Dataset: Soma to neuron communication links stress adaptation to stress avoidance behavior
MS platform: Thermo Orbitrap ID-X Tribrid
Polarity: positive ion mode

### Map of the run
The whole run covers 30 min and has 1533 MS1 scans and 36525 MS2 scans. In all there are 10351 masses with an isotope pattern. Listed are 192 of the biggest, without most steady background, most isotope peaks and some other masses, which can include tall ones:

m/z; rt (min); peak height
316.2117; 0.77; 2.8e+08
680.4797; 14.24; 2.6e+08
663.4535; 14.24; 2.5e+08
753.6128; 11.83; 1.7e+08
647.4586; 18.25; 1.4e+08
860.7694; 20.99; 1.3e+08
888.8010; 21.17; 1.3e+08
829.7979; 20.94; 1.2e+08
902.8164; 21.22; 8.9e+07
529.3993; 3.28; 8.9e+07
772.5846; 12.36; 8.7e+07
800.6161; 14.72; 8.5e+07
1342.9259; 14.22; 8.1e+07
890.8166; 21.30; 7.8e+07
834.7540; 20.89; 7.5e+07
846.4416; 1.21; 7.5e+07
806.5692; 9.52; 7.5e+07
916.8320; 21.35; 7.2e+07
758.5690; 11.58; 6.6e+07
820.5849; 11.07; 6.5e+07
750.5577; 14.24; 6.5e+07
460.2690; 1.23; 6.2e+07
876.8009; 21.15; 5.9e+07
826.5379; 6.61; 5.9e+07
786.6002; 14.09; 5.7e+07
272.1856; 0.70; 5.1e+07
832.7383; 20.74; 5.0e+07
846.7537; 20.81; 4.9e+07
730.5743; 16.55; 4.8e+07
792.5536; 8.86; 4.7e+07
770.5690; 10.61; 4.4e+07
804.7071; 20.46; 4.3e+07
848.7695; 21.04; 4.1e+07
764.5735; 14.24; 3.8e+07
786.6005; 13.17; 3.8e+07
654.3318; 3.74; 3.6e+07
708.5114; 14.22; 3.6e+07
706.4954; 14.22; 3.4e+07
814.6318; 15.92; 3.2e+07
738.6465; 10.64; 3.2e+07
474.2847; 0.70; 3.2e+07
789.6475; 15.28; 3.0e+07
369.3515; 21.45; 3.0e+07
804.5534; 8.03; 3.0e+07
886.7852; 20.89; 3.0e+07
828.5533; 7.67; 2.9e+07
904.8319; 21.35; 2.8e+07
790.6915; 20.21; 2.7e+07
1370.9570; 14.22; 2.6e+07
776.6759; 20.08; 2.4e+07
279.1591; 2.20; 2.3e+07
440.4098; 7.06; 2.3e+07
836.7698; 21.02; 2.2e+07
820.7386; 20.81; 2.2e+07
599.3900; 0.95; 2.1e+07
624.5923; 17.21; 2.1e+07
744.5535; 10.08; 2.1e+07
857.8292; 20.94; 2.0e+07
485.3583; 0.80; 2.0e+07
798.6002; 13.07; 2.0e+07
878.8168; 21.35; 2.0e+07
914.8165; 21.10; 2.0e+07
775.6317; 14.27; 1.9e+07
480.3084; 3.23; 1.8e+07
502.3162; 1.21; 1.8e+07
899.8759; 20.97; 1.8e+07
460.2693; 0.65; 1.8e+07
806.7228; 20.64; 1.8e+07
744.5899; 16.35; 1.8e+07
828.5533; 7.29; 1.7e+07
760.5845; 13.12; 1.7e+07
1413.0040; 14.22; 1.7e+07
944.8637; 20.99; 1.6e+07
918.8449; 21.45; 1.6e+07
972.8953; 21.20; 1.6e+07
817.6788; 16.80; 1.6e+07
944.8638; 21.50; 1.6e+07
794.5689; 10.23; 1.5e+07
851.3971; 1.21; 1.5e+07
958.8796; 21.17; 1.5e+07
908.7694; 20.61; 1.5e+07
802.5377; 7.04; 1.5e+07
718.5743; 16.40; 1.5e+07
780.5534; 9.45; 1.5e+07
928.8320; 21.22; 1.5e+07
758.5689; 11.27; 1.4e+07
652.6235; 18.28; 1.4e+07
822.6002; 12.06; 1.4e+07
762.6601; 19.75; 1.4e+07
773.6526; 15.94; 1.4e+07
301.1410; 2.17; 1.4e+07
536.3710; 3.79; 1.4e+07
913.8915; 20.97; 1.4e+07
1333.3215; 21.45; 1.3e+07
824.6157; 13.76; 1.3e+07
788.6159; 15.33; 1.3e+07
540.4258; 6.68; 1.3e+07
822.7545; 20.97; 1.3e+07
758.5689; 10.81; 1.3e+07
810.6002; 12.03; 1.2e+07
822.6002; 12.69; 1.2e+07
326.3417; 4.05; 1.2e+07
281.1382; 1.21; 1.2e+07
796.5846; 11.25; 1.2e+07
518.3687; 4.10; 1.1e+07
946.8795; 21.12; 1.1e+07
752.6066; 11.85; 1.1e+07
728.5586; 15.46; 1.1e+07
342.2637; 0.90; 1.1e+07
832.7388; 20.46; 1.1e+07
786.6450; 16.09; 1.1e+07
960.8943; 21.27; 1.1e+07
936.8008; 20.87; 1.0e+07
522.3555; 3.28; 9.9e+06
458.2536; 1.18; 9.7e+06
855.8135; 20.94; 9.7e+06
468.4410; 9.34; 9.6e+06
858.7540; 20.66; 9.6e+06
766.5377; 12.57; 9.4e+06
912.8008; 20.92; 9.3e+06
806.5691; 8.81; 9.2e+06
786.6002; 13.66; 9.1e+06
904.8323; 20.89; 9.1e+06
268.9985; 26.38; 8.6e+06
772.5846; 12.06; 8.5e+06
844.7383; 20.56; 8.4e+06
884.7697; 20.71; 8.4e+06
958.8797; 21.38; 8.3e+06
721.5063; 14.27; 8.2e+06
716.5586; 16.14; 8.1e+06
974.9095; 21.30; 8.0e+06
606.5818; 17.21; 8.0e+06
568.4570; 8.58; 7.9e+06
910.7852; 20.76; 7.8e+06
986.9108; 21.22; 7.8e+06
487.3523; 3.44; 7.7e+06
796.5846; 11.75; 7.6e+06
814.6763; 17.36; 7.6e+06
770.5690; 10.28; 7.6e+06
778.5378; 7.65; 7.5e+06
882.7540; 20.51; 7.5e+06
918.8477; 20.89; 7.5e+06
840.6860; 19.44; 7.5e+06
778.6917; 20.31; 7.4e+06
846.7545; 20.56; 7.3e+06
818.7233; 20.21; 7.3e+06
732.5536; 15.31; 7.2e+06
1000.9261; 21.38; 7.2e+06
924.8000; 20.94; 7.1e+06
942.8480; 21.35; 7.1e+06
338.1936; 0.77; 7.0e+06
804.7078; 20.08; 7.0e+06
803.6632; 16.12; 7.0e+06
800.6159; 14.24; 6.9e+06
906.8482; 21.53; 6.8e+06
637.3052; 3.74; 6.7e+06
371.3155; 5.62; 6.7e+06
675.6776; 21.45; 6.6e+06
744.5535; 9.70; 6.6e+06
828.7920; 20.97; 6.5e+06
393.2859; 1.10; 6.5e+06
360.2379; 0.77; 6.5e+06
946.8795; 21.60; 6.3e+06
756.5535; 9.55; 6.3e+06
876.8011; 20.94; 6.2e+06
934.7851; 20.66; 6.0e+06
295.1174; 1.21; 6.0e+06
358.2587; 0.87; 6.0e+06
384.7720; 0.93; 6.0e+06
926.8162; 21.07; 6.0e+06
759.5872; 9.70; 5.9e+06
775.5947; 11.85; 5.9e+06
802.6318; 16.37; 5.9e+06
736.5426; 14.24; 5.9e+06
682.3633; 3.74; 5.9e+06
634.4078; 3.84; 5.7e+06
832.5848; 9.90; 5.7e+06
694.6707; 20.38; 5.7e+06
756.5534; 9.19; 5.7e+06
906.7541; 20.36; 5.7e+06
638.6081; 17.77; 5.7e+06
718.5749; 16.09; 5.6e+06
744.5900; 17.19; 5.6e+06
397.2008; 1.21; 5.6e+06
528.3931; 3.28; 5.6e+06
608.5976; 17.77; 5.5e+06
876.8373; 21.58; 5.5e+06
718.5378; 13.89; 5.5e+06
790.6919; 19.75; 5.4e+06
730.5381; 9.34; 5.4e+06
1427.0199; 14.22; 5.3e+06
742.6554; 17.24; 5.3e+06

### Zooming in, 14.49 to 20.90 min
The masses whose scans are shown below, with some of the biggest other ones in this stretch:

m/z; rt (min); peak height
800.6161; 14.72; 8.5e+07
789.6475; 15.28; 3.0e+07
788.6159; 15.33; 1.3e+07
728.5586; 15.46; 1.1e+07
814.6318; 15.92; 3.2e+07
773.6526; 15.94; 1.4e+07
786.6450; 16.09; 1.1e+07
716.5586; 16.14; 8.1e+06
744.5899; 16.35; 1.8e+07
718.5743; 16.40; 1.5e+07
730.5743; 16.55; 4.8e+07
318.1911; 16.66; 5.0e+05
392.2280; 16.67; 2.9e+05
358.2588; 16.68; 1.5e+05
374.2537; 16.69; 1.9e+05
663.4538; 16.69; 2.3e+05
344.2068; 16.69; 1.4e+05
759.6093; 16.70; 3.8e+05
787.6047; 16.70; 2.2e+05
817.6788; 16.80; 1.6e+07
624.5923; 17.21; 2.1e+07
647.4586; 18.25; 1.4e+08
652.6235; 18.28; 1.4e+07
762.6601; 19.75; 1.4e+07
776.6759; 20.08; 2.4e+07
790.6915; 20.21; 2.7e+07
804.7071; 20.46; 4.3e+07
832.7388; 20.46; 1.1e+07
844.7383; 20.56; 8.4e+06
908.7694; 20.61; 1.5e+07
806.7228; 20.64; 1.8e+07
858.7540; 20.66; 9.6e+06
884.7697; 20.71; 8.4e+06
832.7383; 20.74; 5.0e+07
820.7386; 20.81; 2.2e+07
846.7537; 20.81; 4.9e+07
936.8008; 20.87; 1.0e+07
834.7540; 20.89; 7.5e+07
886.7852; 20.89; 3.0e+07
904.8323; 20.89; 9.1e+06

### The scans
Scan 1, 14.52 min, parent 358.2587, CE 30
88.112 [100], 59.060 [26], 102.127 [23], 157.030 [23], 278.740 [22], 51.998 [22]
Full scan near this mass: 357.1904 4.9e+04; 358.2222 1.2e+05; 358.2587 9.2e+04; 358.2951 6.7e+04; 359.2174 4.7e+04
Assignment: Ion formula probably C19H36NO5+. Another ion of the same compound would help confirm this. The spectrum may be mixed.
Peak assignments: m/z 102.127 C6H16N+; m/z 88.112 C5H14N+

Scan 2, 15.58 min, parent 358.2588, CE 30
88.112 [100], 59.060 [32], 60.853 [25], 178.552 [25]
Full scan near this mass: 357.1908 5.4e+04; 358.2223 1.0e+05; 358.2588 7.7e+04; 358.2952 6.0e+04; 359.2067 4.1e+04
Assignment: Ion formula probably C19H36NO5+. Another ion of the same compound would help confirm this. The spectrum may be mixed.
Peak assignments: m/z 88.112 C5H14N+

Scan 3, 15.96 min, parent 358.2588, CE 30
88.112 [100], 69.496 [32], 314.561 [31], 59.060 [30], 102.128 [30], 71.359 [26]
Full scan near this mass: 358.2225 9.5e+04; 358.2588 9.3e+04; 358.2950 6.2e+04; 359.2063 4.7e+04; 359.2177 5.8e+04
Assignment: Ion formula probably C19H36NO5+. This scan alone may not settle the call. The spectrum may be mixed.
Peak assignments: m/z 102.128 C6H16N+; m/z 88.112 C5H14N+

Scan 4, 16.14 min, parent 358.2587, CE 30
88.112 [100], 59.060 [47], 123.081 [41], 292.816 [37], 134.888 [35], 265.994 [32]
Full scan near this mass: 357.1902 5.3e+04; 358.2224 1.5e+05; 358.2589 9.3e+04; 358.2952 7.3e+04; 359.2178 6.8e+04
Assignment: Ion formula probably C19H36NO5+. This scan alone may not settle the call. Some main peaks are unassigned, so the spectrum may be mixed. The spectrum may be mixed.

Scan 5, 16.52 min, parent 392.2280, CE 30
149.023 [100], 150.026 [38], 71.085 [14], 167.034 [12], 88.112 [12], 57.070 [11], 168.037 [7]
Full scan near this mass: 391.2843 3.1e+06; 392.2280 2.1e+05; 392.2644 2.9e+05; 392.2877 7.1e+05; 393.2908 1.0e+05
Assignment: Ion formula probably C18H34NO8+. This spectrum alone may not be enough to confirm it. The spectrum may be mixed.
Peak assignments: m/z 167.034 C8H7O4+; m/z 149.023 C8H5O3+; m/z 71.085 C5H11+; m/z 57.070 C4H9+

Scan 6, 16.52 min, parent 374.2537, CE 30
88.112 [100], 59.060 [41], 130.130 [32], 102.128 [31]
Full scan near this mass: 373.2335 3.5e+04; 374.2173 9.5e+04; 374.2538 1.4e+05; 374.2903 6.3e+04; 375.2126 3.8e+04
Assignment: Ion formula probably C19H36NO6+. This scan alone may not settle the call. The spectrum may be mixed.
Peak assignments: m/z 102.128 C6H16N+; m/z 88.112 C5H14N+

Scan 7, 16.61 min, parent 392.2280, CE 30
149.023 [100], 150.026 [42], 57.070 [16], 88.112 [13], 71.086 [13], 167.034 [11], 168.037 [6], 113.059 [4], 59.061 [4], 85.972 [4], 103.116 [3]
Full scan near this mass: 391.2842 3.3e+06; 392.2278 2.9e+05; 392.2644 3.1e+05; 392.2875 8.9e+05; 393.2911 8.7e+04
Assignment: Ion formula probably C18H34NO8+. This spectrum alone may not be enough to confirm it. The spectrum may be mixed.
Peak assignments: m/z 167.034 C8H7O4+; m/z 149.023 C8H5O3+; m/z 113.059 C6H9O2+; m/z 71.086 C5H11+; m/z 57.070 C4H9+

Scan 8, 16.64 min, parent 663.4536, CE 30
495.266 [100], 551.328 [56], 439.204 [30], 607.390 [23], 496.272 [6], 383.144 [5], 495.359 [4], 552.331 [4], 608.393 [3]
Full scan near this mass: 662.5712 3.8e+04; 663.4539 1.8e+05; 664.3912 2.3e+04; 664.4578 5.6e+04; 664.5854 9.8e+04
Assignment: Tris(2,4-di-tert-butylphenyl)phosphate, C42H63O4P, [M+H]+, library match (level 2). SMILES CC(C)(C)c1ccc(OP(=O)(Oc2ccc(C(C)(C)C)cc2C(C)(C)C)Oc2ccc(C(C)(C)C)cc2C(C)(C)C)c(C(C)(C)C)c1. Belongs to Organic acids and derivatives / Organic phosphoric acids and derivatives.
Peak assignments: m/z 607.390 C38H56O4P+ (C4H8 lost); m/z 551.328 C34H48O4P+ (C8H16 lost); m/z 495.266 C30H40O4P+ (C12H24 lost); m/z 439.204 C26H32O4P+

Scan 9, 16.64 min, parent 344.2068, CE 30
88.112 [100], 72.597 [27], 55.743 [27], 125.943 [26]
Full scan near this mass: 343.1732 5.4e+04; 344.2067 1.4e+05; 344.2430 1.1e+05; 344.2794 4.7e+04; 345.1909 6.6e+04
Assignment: Ion formula probably C17H30NO6+. Another ion of the same compound would help confirm this. The spectrum may be mixed.
Peak assignments: m/z 88.112 C5H14N+

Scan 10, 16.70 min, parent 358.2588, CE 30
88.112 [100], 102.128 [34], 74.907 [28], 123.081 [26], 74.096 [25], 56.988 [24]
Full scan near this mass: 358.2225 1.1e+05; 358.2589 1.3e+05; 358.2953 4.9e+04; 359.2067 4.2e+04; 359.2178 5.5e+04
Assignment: Ion formula probably C19H36NO5+. Another ion of the same compound would help confirm this. The spectrum may be mixed.
Peak assignments: m/z 123.081 C8H11O+; m/z 102.128 C6H16N+; m/z 88.112 C5H14N+; m/z 74.096 C4H12N+

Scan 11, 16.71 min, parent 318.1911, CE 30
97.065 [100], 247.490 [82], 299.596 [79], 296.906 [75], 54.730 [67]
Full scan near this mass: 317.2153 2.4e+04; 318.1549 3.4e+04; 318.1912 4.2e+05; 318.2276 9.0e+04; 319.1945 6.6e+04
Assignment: Ion formula probably C15H28NO6+. This scan alone may not settle the call. Some main peaks are unassigned, so the spectrum may be mixed.

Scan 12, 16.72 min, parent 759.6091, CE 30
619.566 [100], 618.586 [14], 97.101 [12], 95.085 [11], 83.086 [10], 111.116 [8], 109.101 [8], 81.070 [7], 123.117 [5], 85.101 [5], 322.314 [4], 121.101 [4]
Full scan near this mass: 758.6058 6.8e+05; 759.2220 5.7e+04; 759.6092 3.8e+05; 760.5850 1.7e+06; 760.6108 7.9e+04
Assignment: Ion formula probably C43H85NO7P+. What was isolated is the M+1 isotope of that ion.

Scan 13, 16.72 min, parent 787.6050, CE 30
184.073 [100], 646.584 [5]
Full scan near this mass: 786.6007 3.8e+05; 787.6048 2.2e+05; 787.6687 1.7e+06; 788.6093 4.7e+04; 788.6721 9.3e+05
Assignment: The ion is C44H85NO8P+. Class: Glycerophospholipids. What was isolated is the M+1 isotope of that ion. The spectrum may be mixed.

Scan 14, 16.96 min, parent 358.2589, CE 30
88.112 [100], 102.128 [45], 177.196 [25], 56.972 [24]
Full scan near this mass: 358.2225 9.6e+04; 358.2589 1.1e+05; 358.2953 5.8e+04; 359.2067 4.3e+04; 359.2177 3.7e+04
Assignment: Ion formula probably C19H36NO5+. Another ion of the same compound would help confirm this. The spectrum may be mixed.
Peak assignments: m/z 102.128 C6H16N+; m/z 88.112 C5H14N+

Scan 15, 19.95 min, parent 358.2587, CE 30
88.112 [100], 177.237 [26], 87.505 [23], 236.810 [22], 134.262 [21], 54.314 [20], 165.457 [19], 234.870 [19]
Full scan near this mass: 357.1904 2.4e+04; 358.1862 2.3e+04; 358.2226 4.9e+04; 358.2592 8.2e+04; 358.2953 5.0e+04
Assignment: Ion formula probably C19H36NO5+. Another ion of the same compound would help confirm this. Some main peaks are unassigned, so the spectrum may be mixed. The spectrum may be mixed.

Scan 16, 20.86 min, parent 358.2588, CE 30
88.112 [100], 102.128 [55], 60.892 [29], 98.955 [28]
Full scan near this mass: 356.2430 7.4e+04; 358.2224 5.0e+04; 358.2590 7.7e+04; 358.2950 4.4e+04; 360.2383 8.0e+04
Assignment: Ion formula probably C19H36NO5+. The spectrum may be mixed.
Peak assignments: m/z 102.128 C6H16N+; m/z 88.112 C5H14N+

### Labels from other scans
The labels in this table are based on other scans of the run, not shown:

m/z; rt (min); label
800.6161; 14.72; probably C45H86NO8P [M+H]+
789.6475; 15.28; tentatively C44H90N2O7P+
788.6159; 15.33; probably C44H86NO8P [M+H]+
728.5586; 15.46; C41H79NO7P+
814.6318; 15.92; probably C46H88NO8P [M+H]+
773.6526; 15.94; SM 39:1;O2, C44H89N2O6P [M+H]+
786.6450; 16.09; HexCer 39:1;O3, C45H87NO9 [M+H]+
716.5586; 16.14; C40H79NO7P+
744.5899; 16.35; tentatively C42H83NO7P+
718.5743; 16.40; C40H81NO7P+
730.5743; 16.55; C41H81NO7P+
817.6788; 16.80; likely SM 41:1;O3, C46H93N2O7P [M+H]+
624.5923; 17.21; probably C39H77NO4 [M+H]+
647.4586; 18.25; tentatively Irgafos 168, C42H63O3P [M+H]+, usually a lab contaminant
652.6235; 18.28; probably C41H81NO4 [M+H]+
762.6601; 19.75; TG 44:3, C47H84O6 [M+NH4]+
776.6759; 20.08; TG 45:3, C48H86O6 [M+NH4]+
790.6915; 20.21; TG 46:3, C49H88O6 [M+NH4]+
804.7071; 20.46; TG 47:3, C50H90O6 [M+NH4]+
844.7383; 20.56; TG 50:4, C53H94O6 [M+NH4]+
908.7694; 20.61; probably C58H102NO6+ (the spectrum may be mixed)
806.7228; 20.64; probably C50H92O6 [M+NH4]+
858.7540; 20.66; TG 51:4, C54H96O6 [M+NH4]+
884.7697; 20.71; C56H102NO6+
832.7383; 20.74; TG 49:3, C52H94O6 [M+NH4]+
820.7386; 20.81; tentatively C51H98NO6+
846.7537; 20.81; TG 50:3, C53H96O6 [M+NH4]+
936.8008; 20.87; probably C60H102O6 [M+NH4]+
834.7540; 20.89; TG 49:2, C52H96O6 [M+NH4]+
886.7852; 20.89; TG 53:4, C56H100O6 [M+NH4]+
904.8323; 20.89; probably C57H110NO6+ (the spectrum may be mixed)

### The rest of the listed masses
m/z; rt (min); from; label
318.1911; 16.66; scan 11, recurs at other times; tentatively C15H28NO6+ (the spectrum may be mixed) (perhaps background, or a peak's tail)
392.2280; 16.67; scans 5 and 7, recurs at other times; tentatively C18H34NO8+ (the spectrum may be mixed) (perhaps background, or a peak's tail)
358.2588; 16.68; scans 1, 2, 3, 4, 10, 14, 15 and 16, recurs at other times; tentatively C19H36NO5+ (the spectrum may be mixed) (perhaps background, or a peak's tail)
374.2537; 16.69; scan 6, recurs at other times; tentatively C19H36NO6+ (the spectrum may be mixed) (perhaps background, or a peak's tail)
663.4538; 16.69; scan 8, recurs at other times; putatively Tris(2,4-di-tert-butylphenyl)phosphate, C42H63O4P [M+H]+, usually a lab contaminant (perhaps background, or a peak's tail)
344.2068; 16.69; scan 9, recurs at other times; tentatively C17H30NO6+ (the spectrum may be mixed) (perhaps background, or a peak's tail)
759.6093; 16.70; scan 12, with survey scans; probably an isotope peak of 758.6052
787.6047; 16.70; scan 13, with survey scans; probably an isotope peak of 786.6006
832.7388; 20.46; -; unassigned